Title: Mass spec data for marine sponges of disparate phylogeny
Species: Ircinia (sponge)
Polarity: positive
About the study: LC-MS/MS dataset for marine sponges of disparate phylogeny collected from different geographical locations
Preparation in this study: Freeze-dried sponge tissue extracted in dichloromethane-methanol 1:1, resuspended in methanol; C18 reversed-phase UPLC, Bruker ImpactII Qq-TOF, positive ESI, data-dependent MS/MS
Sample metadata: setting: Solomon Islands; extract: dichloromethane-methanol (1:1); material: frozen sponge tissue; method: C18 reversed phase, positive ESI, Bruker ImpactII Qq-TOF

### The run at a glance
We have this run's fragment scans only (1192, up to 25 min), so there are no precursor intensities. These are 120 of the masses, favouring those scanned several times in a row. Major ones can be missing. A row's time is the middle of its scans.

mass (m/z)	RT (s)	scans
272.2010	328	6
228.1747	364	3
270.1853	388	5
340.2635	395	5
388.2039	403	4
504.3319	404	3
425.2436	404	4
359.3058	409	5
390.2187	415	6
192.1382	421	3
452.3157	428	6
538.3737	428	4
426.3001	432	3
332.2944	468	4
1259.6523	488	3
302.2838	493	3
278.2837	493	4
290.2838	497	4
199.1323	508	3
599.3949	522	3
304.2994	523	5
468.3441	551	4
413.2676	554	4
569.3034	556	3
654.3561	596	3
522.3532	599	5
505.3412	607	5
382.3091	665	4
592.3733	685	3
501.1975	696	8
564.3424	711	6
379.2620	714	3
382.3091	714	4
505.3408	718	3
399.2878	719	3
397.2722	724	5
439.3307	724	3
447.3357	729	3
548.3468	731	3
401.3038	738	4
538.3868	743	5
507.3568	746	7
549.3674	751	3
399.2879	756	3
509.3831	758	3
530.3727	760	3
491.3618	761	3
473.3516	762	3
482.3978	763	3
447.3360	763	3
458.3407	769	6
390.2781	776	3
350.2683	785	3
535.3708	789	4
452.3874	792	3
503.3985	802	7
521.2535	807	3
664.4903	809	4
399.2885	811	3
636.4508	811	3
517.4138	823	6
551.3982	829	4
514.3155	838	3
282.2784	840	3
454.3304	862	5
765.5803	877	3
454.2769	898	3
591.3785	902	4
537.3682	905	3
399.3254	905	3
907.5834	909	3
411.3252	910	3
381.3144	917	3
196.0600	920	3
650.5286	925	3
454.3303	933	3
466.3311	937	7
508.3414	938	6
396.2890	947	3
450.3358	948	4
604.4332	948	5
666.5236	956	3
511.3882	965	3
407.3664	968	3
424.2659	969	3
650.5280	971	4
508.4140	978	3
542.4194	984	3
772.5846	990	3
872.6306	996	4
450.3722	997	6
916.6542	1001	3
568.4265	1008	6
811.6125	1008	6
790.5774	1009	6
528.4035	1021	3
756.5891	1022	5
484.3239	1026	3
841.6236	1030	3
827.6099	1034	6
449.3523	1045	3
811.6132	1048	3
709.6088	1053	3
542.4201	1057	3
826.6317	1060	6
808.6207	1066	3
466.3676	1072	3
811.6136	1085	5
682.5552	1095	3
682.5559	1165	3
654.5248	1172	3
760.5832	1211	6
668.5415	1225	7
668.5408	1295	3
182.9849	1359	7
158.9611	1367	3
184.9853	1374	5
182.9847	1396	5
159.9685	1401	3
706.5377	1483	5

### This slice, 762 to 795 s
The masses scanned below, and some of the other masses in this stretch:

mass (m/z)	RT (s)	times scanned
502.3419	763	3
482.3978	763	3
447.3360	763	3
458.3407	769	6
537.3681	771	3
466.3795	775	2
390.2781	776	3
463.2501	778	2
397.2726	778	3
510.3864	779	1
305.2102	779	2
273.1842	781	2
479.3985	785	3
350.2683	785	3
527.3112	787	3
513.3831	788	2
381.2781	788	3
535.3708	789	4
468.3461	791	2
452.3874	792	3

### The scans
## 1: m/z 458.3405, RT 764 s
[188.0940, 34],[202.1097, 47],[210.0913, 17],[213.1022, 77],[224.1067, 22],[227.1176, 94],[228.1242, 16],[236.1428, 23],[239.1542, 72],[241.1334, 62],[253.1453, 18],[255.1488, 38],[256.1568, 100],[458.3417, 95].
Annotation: Formula: undetermined. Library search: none.

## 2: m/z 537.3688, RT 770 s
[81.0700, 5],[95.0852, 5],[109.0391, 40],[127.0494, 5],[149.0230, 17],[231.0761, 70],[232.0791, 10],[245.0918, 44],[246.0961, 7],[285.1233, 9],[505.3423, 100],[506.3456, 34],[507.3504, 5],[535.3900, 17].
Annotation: Losses from the precursor: CH4O to 505.3423. Fragments with one fitting formula: 127.0494 C5H7N2O2+, 109.0391 C5H5N2O+. Formula: undetermined. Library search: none.

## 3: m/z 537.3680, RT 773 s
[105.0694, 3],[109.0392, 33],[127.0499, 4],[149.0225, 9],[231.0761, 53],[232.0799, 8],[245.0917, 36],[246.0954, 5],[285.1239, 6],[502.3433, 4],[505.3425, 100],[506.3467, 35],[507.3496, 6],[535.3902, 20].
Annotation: Losses from the precursor: CH4O to 505.3425. Candidate ion formulas, none certain: C33H49N2O4+ 0.59. Under C33H49N2O4+: assigned product ions: 505.3425 C32H45N2O3+, 285.1239 C16H17N2O3+, 245.0917 C13H13N2O3+, 231.0761 C12H11N2O3+, 149.0225 C8H5O3+, 109.0392 C5H5N2O+. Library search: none.

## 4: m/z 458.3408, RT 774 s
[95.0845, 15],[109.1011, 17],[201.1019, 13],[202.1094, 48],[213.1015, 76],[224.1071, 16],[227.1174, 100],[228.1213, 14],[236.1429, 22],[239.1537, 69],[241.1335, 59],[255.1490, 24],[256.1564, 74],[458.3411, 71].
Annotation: Fragments with one fitting formula: 109.1011 C8H13+, 95.0845 C7H11+. Formula: undetermined. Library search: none.

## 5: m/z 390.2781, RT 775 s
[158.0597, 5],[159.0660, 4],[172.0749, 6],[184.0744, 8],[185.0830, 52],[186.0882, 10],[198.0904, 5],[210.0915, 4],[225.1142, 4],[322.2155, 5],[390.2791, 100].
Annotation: Ion formula probably C27H36NO+. (p = 0.58).
Peak formulas, by exact mass: 158.0597: C10H8NO+; 172.0749: C11H10NO+; 185.0830: C12H11NO+•; 198.0904: C13H12NO+; 210.0915: C14H12NO+; 322.2155: C22H28NO+ (C5H8 lost); 390.2791: C27H36NO+ (precursor)

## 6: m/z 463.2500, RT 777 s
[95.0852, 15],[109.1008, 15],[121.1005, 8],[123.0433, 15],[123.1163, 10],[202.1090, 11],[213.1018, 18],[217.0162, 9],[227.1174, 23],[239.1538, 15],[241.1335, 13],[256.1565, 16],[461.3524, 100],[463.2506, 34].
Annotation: C26H39O5S+; most likely C26H38O5S as [M+H]+. No structure assigned. Much of the strong signal is not assigned to this ion.

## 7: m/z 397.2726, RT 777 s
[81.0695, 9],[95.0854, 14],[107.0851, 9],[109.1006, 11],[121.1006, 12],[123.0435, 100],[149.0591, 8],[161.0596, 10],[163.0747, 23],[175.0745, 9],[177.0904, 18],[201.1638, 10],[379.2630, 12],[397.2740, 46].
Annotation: Composition C26H37O3+; not identified further. (p = 1.00).
Peak formulas, by exact mass: 81.0695: C6H9+; 95.0854: C7H11+; 107.0851: C8H11+; 109.1006: C8H13+; 121.1006: C9H13+; 123.0435: C7H7O2+; 149.0591: C9H9O2+; 161.0596: C10H9O2+; 163.0747: C10H11O2+; 175.0745: C11H11O2+; 177.0904: C11H13O2+; 201.1638: C15H21+; 379.2630: C26H35O2+ (H2O lost); 397.2740: C26H37O3+ (precursor)

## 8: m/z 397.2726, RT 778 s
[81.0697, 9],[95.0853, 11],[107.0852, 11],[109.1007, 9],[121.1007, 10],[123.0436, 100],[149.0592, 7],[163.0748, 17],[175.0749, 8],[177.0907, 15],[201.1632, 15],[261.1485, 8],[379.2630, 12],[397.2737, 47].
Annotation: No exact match. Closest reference: a known compound, CC(C)=CCCC(C)=CCCC(C)=CCC=C(C)CCc1cc(O)cc(O)c1O ([M+H]+ 399.2894), shifted by -2.0157 (-H2). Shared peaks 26, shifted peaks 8. That gives C26H36O3 ([M+H]+). Reads as two fewer hydrogens (one more ring or double bond). The link is tentative.
Peak formulas, by exact mass: 81.0697: C6H9+; 95.0853: C7H11+; 107.0852: C8H11+; 109.1007: C8H13+; 121.1007: C9H13+; 123.0436: C7H7O2+; 149.0592: C9H9O2+; 163.0748: C10H11O2+; 175.0749: C11H11O2+; 177.0907: C11H13O2+; 201.1632: C15H21+; 379.2630: C26H35O2+ (H2O lost); 397.2737: C26H37O3+ (precursor)

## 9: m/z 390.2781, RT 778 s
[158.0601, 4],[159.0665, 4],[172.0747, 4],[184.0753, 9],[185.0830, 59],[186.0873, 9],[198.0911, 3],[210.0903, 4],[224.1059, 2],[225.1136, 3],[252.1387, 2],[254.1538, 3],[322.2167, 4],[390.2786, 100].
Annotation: Ion formula probably C27H36NO+. (p = 0.58).
Peak formulas, by exact mass: 158.0601: C10H8NO+; 172.0747: C11H10NO+; 184.0753: C12H10NO+; 185.0830: C12H11NO+•; 198.0911: C13H12NO+; 210.0903: C14H12NO+; 224.1059: C15H14NO+; 254.1538: C17H20NO+; 322.2167: C22H28NO+ (C5H8 lost); 390.2786: C27H36NO+ (precursor)

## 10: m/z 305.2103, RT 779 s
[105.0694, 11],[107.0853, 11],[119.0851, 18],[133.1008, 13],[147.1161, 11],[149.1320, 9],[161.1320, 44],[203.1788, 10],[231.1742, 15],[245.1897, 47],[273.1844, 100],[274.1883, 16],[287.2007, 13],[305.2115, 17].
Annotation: Composition C19H29O3+; not identified further. (p = 1.00).
Peak formulas, by exact mass: 105.0694: C8H9+; 107.0853: C8H11+; 119.0851: C9H11+; 133.1008: C10H13+; 147.1161: C11H15+; 149.1320: C11H17+; 161.1320: C12H17+; 203.1788: C15H23+; 231.1742: C16H23O+ (C3H6O2 lost); 245.1897: C17H25O+ (C2H4O2 lost); 273.1844: C18H25O2+ (CH4O lost); 287.2007: C19H27O2+ (H2O lost); 305.2115: C19H29O3+ (precursor)

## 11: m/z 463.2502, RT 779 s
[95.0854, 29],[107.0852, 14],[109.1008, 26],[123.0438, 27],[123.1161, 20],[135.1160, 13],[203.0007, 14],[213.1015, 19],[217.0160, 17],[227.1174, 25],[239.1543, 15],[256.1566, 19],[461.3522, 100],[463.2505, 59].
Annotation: C26H39O5S+; most likely C26H38O5S as [M+H]+. No structure assigned. (p = 0.85).
Peak formulas, by exact mass: 95.0854: C7H11+; 107.0852: C8H11+; 109.1008: C8H13+; 123.0438: C7H7O2+; 123.1161: C9H15+; 135.1160: C10H15+; 203.0007: C7H7O5S+; 217.0160: C8H9O5S+; 463.2505: C26H39O5S+ (precursor)

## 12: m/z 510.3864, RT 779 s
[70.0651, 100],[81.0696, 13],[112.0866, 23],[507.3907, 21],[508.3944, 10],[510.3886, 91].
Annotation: Fragments with one fitting formula: 112.0866 C5H10N3+, 81.0696 C6H9+, 70.0651 C4H8N+. Formula: undetermined. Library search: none.

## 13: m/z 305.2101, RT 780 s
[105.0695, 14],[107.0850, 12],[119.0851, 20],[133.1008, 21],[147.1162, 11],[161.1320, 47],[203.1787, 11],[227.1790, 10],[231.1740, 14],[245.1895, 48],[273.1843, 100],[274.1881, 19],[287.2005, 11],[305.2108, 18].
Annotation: Composition C19H29O3+; not identified further. (p = 1.00).
Peak formulas, by exact mass: 105.0695: C8H9+; 107.0850: C8H11+; 119.0851: C9H11+; 133.1008: C10H13+; 147.1162: C11H15+; 161.1320: C12H17+; 203.1787: C15H23+; 227.1790: C17H23+ (C2H6O3 lost); 231.1740: C16H23O+ (C3H6O2 lost); 245.1895: C17H25O+ (C2H4O2 lost); 273.1843: C18H25O2+ (CH4O lost); 287.2005: C19H27O2+ (H2O lost); 305.2108: C19H29O3+ (precursor)

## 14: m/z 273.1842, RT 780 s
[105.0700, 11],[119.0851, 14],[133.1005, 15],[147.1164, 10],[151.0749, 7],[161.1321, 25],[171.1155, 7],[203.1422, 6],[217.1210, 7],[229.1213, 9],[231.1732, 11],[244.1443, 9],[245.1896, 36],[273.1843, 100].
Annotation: Composition C18H25O2+; not identified further. (p = 0.99).
Peak formulas, by exact mass: 105.0700: C8H9+; 119.0851: C9H11+; 133.1005: C10H13+; 147.1164: C11H15+; 151.0749: C9H11O2+; 161.1321: C12H17+; 171.1155: C13H15+; 203.1422: C14H19O+ (C4H6O lost); 217.1210: C14H17O2+ (C4H8 lost); 229.1213: C15H17O2+ (C3H8 lost); 231.1732: C16H23O+ (C2H2O lost); 244.1443: C16H20O2+•; 245.1896: C17H25O+ (CO lost); 273.1843: C18H25O2+ (precursor)

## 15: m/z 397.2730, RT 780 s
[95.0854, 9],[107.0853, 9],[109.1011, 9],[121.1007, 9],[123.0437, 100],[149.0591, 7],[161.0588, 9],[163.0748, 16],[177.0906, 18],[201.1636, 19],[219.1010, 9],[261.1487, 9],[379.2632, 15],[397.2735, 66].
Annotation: Level 3: related to the [M+H]+ ion of a known compound, CC(C)=CCCC(C)=CCCC(C)=CCC=C(C)CCc1cc(O)cc(O)c1O, with -H2 (-2.0157 Da). 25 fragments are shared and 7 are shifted. Formula C26H36O3, [M+H]+. The link is tentative.
Peak formulas, by exact mass: 95.0854: C7H11+; 107.0853: C8H11+; 109.1011: C8H13+; 121.1007: C9H13+; 123.0437: C7H7O2+; 149.0591: C9H9O2+; 161.0588: C10H9O2+; 163.0748: C10H11O2+; 177.0906: C11H13O2+; 201.1636: C15H21+; 379.2632: C26H35O2+ (H2O lost); 397.2735: C26H37O3+ (precursor)

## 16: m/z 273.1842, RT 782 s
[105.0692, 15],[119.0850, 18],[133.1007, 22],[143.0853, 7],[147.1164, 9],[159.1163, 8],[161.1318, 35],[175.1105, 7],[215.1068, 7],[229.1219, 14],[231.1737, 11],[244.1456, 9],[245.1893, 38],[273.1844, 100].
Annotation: Composition C18H25O2+; not identified further. (p = 0.99).
Peak formulas, by exact mass: 105.0692: C8H9+; 119.0850: C9H11+; 133.1007: C10H13+; 143.0853: C11H11+; 147.1164: C11H15+; 159.1163: C12H15+; 161.1318: C12H17+; 175.1105: C12H15O+ (C6H10O lost); 215.1068: C14H15O2+ (C4H10 lost); 229.1219: C15H17O2+ (C3H8 lost); 231.1737: C16H23O+ (C2H2O lost); 244.1456: C16H20O2+•; 245.1893: C17H25O+ (CO lost); 273.1844: C18H25O2+ (precursor)

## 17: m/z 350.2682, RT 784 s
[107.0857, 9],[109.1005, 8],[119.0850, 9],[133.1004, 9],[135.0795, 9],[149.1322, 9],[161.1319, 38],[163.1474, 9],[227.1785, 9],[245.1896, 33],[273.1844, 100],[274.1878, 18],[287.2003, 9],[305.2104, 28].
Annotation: Composition C21H36NO3+; not identified further. (p = 0.99).
Peak formulas, by exact mass: 107.0857: C8H11+; 109.1005: C8H13+; 119.0850: C9H11+; 133.1004: C10H13+; 135.0795: C9H11O+; 149.1322: C11H17+; 161.1319: C12H17+; 163.1474: C12H19+; 245.1896: C17H25O+; 273.1844: C18H25O2+; 287.2003: C19H27O2+; 305.2104: C19H29O3+ (C2H7N lost)

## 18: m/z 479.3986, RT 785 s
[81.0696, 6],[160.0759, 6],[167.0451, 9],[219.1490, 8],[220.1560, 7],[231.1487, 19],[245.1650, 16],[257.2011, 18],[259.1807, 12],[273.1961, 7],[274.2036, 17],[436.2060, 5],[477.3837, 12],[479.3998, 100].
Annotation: Level 4: C32H50N2O | [M+H]+.
Peak formulas, by exact mass: 81.0696: C6H9+; 160.0759: C10H10NO+; 219.1490: C13H19N2O+; 220.1560: C13H20N2O+•; 231.1487: C14H19N2O+; 245.1650: C15H21N2O+; 257.2011: C17H25N2+; 259.1807: C16H23N2O+; 273.1961: C17H25N2O+; 274.2036: C17H26N2O+•; 479.3998: C32H51N2O+ (precursor)

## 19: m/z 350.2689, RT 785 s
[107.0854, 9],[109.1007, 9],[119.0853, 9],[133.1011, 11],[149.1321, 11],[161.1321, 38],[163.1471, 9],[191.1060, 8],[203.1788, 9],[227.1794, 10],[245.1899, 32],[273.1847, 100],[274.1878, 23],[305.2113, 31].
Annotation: Composition C21H36NO3+; not identified further. (p = 0.99).
Peak formulas, by exact mass: 107.0854: C8H11+; 109.1007: C8H13+; 119.0853: C9H11+; 133.1011: C10H13+; 149.1321: C11H17+; 161.1321: C12H17+; 163.1471: C12H19+; 191.1060: C12H15O2+; 203.1788: C15H23+; 245.1899: C17H25O+; 273.1847: C18H25O2+; 305.2113: C19H29O3+ (C2H7N lost)

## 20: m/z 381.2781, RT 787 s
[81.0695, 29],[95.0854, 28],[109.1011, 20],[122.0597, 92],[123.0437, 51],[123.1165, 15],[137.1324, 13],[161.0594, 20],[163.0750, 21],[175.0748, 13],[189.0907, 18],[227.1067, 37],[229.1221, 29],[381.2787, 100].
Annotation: Composition C26H37O2+; not identified further. (p = 0.92). Likely class: Prenol lipids.
Peak formulas, by exact mass: 81.0695: C6H9+; 95.0854: C7H11+; 109.1011: C8H13+; 123.0437: C7H7O2+; 123.1165: C9H15+; 137.1324: C10H17+; 161.0594: C10H9O2+; 163.0750: C10H11O2+; 175.0748: C11H11O2+; 189.0907: C12H13O2+; 227.1067: C15H15O2+; 229.1221: C15H17O2+; 381.2787: C26H37O2+ (precursor)

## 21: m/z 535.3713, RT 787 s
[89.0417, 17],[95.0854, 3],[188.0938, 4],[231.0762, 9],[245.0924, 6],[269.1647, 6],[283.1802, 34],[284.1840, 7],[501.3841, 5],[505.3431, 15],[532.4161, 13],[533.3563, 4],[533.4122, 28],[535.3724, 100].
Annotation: Losses from the precursor: H2S to 501.3841. Fragments with one fitting formula: 95.0854 C7H11+. Formula: undetermined. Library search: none.

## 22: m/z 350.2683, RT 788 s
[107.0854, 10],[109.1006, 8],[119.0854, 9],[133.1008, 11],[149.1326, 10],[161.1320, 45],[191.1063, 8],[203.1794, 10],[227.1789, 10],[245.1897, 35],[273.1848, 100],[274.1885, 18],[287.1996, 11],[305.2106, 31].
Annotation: Composition C21H36NO3+; not identified further. (p = 0.99).
Peak formulas, by exact mass: 107.0854: C8H11+; 109.1006: C8H13+; 119.0854: C9H11+; 133.1008: C10H13+; 149.1326: C11H17+; 161.1320: C12H17+; 191.1063: C12H15O2+; 203.1794: C15H23+; 245.1897: C17H25O+; 273.1848: C18H25O2+; 287.1996: C19H27O2+; 305.2106: C19H29O3+ (C2H7N lost)

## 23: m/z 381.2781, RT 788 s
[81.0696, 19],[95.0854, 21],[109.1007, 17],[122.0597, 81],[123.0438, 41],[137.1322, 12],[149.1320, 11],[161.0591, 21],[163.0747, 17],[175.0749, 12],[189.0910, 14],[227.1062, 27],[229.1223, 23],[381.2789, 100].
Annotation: Composition C26H37O2+; not identified further. (p = 0.92).
Peak formulas, by exact mass: 81.0696: C6H9+; 95.0854: C7H11+; 109.1007: C8H13+; 123.0438: C7H7O2+; 137.1322: C10H17+; 149.1320: C11H17+; 161.0591: C10H9O2+; 163.0747: C10H11O2+; 175.0749: C11H11O2+; 189.0910: C12H13O2+; 227.1062: C15H15O2+; 229.1223: C15H17O2+; 381.2789: C26H37O2+ (precursor)

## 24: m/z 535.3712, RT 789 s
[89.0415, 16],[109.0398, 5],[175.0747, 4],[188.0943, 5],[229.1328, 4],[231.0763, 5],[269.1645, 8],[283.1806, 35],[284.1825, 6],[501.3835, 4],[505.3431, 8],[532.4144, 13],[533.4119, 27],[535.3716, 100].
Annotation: Losses from the precursor: H2S to 501.3835. Fragments with one fitting formula: 109.0398 C5H5N2O+. Formula: undetermined. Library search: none.

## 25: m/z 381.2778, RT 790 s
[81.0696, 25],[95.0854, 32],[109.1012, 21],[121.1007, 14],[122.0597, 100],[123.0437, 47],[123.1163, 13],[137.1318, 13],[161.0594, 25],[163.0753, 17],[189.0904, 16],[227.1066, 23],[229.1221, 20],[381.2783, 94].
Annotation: Composition C26H37O2+; not identified further. (p = 0.92). Likely class: Prenol lipids.
Peak formulas, by exact mass: 81.0696: C6H9+; 95.0854: C7H11+; 109.1012: C8H13+; 121.1007: C9H13+; 123.0437: C7H7O2+; 123.1163: C9H15+; 137.1318: C10H17+; 161.0594: C10H9O2+; 163.0753: C10H11O2+; 189.0904: C12H13O2+; 227.1066: C15H15O2+; 229.1221: C15H17O2+; 381.2783: C26H37O2+ (precursor)

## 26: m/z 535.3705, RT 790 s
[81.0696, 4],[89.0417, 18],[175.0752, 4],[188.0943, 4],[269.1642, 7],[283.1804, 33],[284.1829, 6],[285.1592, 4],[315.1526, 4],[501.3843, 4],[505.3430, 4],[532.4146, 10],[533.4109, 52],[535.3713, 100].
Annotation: Fragments with one fitting formula: 81.0696 C6H9+. Formula: undetermined. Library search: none.

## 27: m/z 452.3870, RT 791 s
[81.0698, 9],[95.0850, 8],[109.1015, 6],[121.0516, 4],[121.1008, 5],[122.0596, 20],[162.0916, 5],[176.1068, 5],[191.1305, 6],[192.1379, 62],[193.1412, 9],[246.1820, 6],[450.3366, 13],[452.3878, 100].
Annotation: Fragments with one fitting formula: 122.0596 C7H8NO+, 121.1008 C9H13+, 109.1015 C8H13+, 95.0850 C7H11+, 81.0698 C6H9+. Candidate ion formulas, none certain: C31H50NO+ 0.50. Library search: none.

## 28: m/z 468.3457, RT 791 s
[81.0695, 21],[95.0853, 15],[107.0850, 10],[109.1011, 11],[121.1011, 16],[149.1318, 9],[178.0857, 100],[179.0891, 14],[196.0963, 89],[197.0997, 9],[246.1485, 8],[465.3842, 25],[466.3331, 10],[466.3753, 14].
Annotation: Ion formula probably C30H46NO3+. (p = 0.65).
Peak formulas, by exact mass: 81.0695: C6H9+; 95.0853: C7H11+; 107.0850: C8H11+; 109.1011: C8H13+; 121.1011: C9H13+; 149.1318: C11H17+; 178.0857: C10H12NO2+; 196.0963: C10H14NO3+; 246.1485: C15H20NO2+

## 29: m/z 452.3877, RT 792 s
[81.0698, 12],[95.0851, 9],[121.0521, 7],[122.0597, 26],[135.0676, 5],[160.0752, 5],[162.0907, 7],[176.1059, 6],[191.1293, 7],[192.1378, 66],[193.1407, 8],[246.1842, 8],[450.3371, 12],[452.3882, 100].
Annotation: Candidate ion formulas, none certain: C31H50NO+ 0.78. Top candidate: [M+H]+ of C31H49NO. Under C31H50NO+: assigned product ions: 246.1842 C16H24NO+, 192.1378 C12H18NO+, 176.1059 C11H14NO+, 162.0907 C10H12NO+, 160.0752 C10H10NO+, 122.0597 C7H8NO+, 95.0851 C7H11+, 81.0698 C6H9+. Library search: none.

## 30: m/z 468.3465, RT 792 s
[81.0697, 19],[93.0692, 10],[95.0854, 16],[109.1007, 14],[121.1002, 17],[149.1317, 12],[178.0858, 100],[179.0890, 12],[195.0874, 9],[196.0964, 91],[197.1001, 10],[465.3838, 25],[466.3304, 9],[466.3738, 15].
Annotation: Ion formula probably C30H46NO3+. (p = 0.65).
Peak formulas, by exact mass: 81.0697: C6H9+; 93.0692: C7H9+; 95.0854: C7H11+; 109.1007: C8H13+; 121.1002: C9H13+; 149.1317: C11H17+; 178.0858: C10H12NO2+; 196.0964: C10H14NO3+

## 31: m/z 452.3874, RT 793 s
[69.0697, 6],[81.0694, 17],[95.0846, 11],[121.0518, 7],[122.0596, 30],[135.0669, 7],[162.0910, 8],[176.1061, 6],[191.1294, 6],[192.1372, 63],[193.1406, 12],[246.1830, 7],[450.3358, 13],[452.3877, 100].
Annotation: Candidate ion formulas, none certain: C31H50NO+ 0.66. Top candidate: [M+H]+ of C31H49NO. Under C31H50NO+: peaks explained: 192.1372 C12H18NO+, 176.1061 C11H14NO+, 162.0910 C10H12NO+, 122.0596 C7H8NO+, 95.0846 C7H11+, 81.0694 C6H9+, 69.0697 C5H9+. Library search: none.

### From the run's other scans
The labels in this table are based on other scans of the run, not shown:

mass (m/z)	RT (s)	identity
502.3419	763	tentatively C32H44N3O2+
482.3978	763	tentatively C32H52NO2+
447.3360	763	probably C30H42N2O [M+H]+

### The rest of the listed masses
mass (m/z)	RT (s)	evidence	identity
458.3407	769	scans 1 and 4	unknown
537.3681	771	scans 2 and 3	unknown
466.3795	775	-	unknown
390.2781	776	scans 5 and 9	tentatively C27H36NO+
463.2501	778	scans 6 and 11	probably C26H38O5S [M+H]+ (the spectrum may be mixed)
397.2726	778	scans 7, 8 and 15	probably C26H36O3 [M+H]+
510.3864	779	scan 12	unknown
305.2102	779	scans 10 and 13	C19H29O3+
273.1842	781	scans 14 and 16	C18H25O2+
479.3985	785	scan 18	probably C32H50N2O [M+H]+
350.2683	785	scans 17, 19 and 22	C21H36NO3+
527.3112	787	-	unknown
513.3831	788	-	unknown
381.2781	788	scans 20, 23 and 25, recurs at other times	C26H37O2+ (perhaps background, or a peak's tail)
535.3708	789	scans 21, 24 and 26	unknown
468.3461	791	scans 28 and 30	tentatively C30H46NO3+
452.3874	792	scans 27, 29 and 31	unknown